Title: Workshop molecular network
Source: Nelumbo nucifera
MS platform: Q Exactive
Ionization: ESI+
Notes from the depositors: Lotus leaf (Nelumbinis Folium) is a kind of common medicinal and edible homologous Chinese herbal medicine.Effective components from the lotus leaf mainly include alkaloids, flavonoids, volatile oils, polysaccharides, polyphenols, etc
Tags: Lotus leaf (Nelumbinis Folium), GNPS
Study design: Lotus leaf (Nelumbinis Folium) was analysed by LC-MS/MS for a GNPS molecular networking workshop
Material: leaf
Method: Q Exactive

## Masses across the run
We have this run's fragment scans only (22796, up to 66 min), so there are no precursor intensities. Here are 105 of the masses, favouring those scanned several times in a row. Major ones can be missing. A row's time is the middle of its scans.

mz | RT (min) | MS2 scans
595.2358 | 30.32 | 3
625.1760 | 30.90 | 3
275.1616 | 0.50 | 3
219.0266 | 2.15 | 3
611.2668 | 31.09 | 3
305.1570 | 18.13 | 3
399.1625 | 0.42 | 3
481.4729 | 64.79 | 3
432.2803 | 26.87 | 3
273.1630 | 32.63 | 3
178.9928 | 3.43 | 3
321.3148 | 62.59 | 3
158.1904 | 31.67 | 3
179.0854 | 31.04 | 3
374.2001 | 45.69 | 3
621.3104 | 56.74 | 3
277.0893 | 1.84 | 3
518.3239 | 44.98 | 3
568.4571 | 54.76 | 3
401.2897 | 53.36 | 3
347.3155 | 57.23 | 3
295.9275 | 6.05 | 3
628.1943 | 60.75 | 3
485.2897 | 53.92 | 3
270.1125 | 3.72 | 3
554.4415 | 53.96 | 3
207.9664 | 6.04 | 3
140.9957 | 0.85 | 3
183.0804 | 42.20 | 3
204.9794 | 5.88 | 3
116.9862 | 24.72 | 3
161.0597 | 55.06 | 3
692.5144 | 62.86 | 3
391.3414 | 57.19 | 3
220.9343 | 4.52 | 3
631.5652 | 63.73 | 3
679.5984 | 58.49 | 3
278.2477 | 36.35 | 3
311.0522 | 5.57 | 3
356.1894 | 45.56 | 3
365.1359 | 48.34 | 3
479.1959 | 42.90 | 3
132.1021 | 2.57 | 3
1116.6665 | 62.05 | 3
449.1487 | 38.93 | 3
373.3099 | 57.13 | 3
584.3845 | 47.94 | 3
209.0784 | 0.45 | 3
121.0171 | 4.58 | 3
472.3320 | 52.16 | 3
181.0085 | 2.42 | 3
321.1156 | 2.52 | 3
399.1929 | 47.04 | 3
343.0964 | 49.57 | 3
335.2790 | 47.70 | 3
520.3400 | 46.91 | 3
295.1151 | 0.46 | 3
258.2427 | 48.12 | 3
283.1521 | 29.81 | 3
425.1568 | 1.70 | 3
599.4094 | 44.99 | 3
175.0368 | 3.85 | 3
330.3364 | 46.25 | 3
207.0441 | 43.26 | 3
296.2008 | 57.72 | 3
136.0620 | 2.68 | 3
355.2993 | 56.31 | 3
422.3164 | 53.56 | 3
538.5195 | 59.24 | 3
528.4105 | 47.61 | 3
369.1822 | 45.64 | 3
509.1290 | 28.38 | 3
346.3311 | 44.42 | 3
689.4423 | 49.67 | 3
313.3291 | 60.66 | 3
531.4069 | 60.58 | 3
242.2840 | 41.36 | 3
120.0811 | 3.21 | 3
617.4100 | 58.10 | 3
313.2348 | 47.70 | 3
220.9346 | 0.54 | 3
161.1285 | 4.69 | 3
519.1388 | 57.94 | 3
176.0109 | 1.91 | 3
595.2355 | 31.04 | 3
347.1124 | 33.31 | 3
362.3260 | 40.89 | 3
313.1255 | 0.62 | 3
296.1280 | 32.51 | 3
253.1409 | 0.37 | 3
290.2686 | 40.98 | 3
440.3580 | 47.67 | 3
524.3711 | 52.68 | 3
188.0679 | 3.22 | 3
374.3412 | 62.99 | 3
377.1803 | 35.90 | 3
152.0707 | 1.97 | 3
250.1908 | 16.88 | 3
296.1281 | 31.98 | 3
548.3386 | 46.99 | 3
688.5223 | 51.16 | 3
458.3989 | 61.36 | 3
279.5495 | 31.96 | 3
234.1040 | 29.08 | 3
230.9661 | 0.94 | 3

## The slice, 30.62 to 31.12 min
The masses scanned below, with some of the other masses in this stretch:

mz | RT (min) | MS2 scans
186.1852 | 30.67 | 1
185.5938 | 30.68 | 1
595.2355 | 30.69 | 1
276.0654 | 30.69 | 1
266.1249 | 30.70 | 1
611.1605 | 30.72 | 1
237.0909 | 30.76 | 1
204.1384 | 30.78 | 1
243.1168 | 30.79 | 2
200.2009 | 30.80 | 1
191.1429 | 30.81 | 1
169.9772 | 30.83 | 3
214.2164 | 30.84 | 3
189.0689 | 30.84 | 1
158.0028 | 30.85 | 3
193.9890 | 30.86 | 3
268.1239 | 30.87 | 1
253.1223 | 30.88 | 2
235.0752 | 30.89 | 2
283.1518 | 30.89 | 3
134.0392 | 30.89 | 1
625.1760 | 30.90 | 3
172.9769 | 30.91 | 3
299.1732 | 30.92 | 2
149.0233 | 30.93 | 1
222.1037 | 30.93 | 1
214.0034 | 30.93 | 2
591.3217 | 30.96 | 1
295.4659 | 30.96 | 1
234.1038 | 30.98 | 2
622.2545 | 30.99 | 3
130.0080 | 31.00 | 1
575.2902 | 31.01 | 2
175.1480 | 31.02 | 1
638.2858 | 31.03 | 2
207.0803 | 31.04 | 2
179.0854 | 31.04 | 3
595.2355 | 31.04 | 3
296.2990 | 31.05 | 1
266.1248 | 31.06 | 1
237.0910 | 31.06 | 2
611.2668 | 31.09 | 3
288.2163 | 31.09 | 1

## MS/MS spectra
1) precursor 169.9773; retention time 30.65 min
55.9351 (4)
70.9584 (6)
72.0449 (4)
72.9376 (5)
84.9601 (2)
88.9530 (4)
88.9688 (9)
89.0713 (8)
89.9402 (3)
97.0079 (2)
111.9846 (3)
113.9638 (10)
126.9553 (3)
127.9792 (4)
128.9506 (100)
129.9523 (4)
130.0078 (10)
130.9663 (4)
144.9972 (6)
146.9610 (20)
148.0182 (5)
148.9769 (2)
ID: Likely inorganic or metal-containing ion. Estimated probability 0.80.

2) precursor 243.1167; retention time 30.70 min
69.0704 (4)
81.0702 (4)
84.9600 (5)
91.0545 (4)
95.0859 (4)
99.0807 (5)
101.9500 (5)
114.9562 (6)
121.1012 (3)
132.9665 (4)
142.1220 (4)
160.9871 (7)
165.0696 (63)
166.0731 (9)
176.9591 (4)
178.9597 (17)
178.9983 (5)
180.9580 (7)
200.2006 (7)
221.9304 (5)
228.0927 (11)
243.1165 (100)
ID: Ion formula C19H15+; adduct and structure open. Estimated probability 0.93.
Peaks:
m/z 243.1165 C19H15+ precursor
m/z 228.0927 C18H12+•
m/z 165.0696 C13H9+ (C6H6 lost)
m/z 91.0545 C7H7+

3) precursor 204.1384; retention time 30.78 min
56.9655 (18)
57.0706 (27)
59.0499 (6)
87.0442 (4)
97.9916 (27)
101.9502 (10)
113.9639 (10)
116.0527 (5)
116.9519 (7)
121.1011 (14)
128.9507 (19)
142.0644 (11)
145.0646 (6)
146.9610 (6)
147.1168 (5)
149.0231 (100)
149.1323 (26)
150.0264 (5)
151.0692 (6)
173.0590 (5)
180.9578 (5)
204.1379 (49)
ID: Best ion formula, uncertain: C13H18NO+. This spectrum alone may not be enough to confirm it. Some main peaks are unassigned, so the spectrum may be mixed.

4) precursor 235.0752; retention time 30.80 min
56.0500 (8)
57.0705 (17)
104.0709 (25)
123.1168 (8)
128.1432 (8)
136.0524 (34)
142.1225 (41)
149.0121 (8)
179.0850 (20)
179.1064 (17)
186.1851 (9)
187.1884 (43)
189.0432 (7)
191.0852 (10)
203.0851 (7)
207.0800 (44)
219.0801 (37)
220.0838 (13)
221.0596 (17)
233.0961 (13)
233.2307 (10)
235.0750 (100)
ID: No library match. Formula: undetermined. Mass differences fit CO to 207.0800, CO2 to 191.0852. Low-mass fragments fit 104.0709 C4H10NO2+.

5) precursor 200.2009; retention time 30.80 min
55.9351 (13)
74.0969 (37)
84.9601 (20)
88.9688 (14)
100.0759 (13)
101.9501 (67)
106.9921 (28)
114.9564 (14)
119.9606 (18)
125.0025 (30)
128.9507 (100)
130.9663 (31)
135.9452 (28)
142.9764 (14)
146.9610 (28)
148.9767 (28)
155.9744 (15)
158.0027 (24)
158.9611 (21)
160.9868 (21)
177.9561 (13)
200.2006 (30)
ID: Likely formula C12H25NO ([M+H]+, ion C12H26NO+). Some main peaks are unassigned, so the spectrum may be mixed.

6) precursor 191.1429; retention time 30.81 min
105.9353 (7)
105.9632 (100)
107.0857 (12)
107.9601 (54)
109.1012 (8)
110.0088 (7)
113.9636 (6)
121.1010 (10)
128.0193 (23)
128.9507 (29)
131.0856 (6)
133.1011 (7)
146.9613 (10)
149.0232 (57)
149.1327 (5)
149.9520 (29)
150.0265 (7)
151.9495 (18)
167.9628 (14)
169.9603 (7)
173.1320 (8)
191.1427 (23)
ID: Best ion formula, uncertain: C13H19O+. Some main peaks are unassigned, so the spectrum may be mixed.

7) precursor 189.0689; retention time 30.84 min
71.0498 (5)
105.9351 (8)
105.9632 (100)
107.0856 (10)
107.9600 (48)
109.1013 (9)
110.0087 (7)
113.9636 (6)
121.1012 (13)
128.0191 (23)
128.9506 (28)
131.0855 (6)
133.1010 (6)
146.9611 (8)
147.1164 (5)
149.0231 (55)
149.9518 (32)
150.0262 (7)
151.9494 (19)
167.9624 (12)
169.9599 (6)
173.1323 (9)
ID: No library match. Formula: undetermined. Low-mass fragments fit 121.1012 C9H13+, 109.1013 C8H13+, 107.0856 C8H11+.

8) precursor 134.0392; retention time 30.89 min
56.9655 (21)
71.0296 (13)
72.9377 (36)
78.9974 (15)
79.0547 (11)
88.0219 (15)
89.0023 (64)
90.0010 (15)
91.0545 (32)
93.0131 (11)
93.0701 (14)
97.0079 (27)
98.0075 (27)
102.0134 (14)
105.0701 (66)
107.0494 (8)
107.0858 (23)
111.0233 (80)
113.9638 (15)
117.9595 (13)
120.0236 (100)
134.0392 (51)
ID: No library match. Formula: undetermined. Mass differences fit CH4O to 102.0134.

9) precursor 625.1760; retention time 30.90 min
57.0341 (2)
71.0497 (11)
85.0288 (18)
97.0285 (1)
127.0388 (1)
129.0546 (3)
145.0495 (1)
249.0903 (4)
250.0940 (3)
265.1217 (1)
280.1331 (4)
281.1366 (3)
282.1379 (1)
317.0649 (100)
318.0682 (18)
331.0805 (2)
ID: [M+H]+ of isorhamnetin-3-O-rutinoside (C28H32O16); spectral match. COc1cc(-c2oc3cc(O)cc(O)c3c(=O)c2OC2OC(COC3OC(C)C(O)C(O)C3O)C(O)C(O)C2O)ccc1O Regioisomers cannot be ruled out by MS2.
Peaks:
m/z 129.0546 C6H9O3+
m/z 97.0285 C5H5O2+
m/z 85.0288 C4H5O2+
m/z 71.0497 C4H7O+
m/z 57.0341 C3H5O+

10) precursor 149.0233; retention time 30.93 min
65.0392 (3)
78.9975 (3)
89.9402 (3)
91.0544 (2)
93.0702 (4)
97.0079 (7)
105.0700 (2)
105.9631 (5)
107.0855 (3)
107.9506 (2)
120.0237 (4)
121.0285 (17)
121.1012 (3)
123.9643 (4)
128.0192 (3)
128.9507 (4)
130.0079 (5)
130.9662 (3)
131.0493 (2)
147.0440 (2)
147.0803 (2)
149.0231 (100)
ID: Ion formula C8H5O3+; adduct and structure open.

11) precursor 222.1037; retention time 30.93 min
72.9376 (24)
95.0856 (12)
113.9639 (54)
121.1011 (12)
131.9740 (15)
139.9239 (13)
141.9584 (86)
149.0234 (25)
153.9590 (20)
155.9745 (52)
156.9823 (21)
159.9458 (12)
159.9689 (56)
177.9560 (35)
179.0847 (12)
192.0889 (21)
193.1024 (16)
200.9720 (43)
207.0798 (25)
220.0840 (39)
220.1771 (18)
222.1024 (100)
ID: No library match. Formula: undetermined. Low-mass fragments fit 121.1011 C9H13+, 95.0856 C7H11+.

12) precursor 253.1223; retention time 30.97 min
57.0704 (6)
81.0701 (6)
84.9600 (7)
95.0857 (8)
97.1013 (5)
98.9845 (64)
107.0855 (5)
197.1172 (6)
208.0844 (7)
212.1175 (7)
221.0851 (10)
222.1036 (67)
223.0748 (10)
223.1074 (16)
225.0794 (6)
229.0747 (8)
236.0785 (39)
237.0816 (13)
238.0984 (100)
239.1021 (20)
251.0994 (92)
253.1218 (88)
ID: Best ion formula, uncertain: C17H17O2+.

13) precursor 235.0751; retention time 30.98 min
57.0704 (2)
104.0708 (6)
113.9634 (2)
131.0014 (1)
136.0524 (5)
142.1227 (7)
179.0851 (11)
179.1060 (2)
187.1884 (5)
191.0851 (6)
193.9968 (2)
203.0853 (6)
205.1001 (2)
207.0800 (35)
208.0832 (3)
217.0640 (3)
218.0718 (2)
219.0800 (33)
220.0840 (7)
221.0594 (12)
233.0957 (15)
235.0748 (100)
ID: Best ion formula, uncertain: C16H11O2+.

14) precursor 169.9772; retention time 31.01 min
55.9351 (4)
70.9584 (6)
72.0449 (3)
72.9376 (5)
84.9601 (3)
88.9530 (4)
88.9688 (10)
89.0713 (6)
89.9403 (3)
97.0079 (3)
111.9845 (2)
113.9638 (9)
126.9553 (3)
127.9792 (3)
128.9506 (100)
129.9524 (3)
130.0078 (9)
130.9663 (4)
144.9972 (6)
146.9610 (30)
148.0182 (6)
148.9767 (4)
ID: Likely inorganic or metal-containing ion. Estimated probability 0.80.

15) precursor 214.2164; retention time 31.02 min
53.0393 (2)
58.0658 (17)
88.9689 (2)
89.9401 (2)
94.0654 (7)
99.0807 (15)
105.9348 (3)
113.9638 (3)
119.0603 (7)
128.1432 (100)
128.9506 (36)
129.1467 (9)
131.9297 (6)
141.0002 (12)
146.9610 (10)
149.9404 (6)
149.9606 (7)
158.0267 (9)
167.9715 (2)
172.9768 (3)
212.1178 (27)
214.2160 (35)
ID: Best ion formula, uncertain: C13H28NO+. Estimated probability 0.65.
Peaks:
m/z 214.2160 C13H28NO+ precursor
m/z 128.1432 C8H18N+ (C5H10O lost)
m/z 99.0807 C6H11O+
m/z 58.0658 C3H8N+

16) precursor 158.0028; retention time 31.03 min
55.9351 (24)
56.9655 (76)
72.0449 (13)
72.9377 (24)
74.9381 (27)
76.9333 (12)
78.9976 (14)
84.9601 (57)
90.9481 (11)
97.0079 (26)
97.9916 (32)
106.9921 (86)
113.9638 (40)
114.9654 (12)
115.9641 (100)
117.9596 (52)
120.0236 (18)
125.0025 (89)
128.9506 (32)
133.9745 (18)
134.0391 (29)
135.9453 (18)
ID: Likely inorganic or metal-containing ion. Estimated probability 0.80.

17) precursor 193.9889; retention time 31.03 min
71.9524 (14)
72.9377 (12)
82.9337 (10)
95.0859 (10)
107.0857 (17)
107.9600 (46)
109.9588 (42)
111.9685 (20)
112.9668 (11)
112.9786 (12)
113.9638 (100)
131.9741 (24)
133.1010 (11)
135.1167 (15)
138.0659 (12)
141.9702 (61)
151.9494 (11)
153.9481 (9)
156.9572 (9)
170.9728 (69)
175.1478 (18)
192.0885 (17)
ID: Likely inorganic or metal-containing ion. Estimated probability 0.80.

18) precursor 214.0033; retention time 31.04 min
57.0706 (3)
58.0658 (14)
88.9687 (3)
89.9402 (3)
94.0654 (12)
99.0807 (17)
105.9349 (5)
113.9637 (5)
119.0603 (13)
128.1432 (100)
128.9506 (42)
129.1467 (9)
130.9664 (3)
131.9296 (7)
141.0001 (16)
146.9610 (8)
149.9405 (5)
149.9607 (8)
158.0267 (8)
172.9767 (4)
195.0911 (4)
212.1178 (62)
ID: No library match. Formula: undetermined.

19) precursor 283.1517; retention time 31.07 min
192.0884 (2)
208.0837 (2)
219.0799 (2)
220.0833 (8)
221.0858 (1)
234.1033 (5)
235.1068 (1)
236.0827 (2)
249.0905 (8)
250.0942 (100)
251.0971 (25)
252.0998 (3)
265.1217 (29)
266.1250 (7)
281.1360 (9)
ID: Probably not a sample metabolite as such: calcium adduct ion, CaC13H27N2S+. Estimated probability 0.63.

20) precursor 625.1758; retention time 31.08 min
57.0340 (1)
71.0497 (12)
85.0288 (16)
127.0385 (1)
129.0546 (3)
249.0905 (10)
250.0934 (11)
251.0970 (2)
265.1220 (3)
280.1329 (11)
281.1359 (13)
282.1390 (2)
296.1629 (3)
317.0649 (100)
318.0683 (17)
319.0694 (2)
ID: Ion formula C28H33O16+; adduct and structure open.

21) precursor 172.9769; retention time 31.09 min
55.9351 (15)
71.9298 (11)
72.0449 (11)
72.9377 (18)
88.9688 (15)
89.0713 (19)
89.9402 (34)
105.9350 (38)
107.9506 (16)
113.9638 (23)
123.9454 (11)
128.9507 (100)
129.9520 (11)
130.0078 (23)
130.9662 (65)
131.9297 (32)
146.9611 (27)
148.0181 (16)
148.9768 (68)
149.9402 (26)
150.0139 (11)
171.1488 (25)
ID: Likely inorganic or metal-containing ion. Estimated probability 0.80.

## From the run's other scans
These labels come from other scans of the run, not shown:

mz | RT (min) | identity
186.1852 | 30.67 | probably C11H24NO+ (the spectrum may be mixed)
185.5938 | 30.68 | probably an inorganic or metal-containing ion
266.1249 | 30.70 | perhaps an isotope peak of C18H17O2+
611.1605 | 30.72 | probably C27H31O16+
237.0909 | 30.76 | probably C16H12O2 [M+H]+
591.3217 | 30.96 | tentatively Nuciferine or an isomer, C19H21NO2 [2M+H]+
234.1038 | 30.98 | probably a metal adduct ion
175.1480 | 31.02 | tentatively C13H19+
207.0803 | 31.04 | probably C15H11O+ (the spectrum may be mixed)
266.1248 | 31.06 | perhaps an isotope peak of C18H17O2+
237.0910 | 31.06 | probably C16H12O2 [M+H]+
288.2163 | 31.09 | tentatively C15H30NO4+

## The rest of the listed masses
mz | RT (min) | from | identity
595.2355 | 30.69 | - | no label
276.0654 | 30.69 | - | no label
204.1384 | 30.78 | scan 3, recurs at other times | tentatively C13H18NO+ (the spectrum may be mixed) (perhaps background, or a peak's tail)
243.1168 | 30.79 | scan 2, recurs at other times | C19H15+ (perhaps background, or a peak's tail)
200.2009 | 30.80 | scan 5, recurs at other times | probably C12H25NO [M+H]+ (the spectrum may be mixed) (perhaps background, or a peak's tail)
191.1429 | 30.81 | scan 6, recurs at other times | tentatively C13H19O+ (the spectrum may be mixed) (perhaps background, or a peak's tail)
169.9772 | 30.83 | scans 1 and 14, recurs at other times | probably an inorganic or metal-containing ion (perhaps background, or a peak's tail)
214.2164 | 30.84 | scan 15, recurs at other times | tentatively C13H28NO+ (perhaps background, or a peak's tail)
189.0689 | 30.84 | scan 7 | no label
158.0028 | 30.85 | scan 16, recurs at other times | probably an inorganic or metal-containing ion (perhaps background, or a peak's tail)
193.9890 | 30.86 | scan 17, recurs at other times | probably an inorganic or metal-containing ion (perhaps background, or a peak's tail)
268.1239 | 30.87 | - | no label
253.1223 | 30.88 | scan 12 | tentatively C17H17O2+
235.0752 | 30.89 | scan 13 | tentatively C16H11O2+
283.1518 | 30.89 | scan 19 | probably a calcium adduct ion
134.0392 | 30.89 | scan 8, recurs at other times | no label (perhaps background, or a peak's tail)
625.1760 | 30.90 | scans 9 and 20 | putatively isorhamnetin-3-O-rutinoside or an isomer, C28H32O16 [M+H]+
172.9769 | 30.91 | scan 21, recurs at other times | probably an inorganic or metal-containing ion (perhaps background, or a peak's tail)
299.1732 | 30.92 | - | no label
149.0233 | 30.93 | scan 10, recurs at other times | probably C8H5O3+ (perhaps background, or a peak's tail)
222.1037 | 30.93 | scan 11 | no label
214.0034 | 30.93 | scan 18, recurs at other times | no label (perhaps background, or a peak's tail)
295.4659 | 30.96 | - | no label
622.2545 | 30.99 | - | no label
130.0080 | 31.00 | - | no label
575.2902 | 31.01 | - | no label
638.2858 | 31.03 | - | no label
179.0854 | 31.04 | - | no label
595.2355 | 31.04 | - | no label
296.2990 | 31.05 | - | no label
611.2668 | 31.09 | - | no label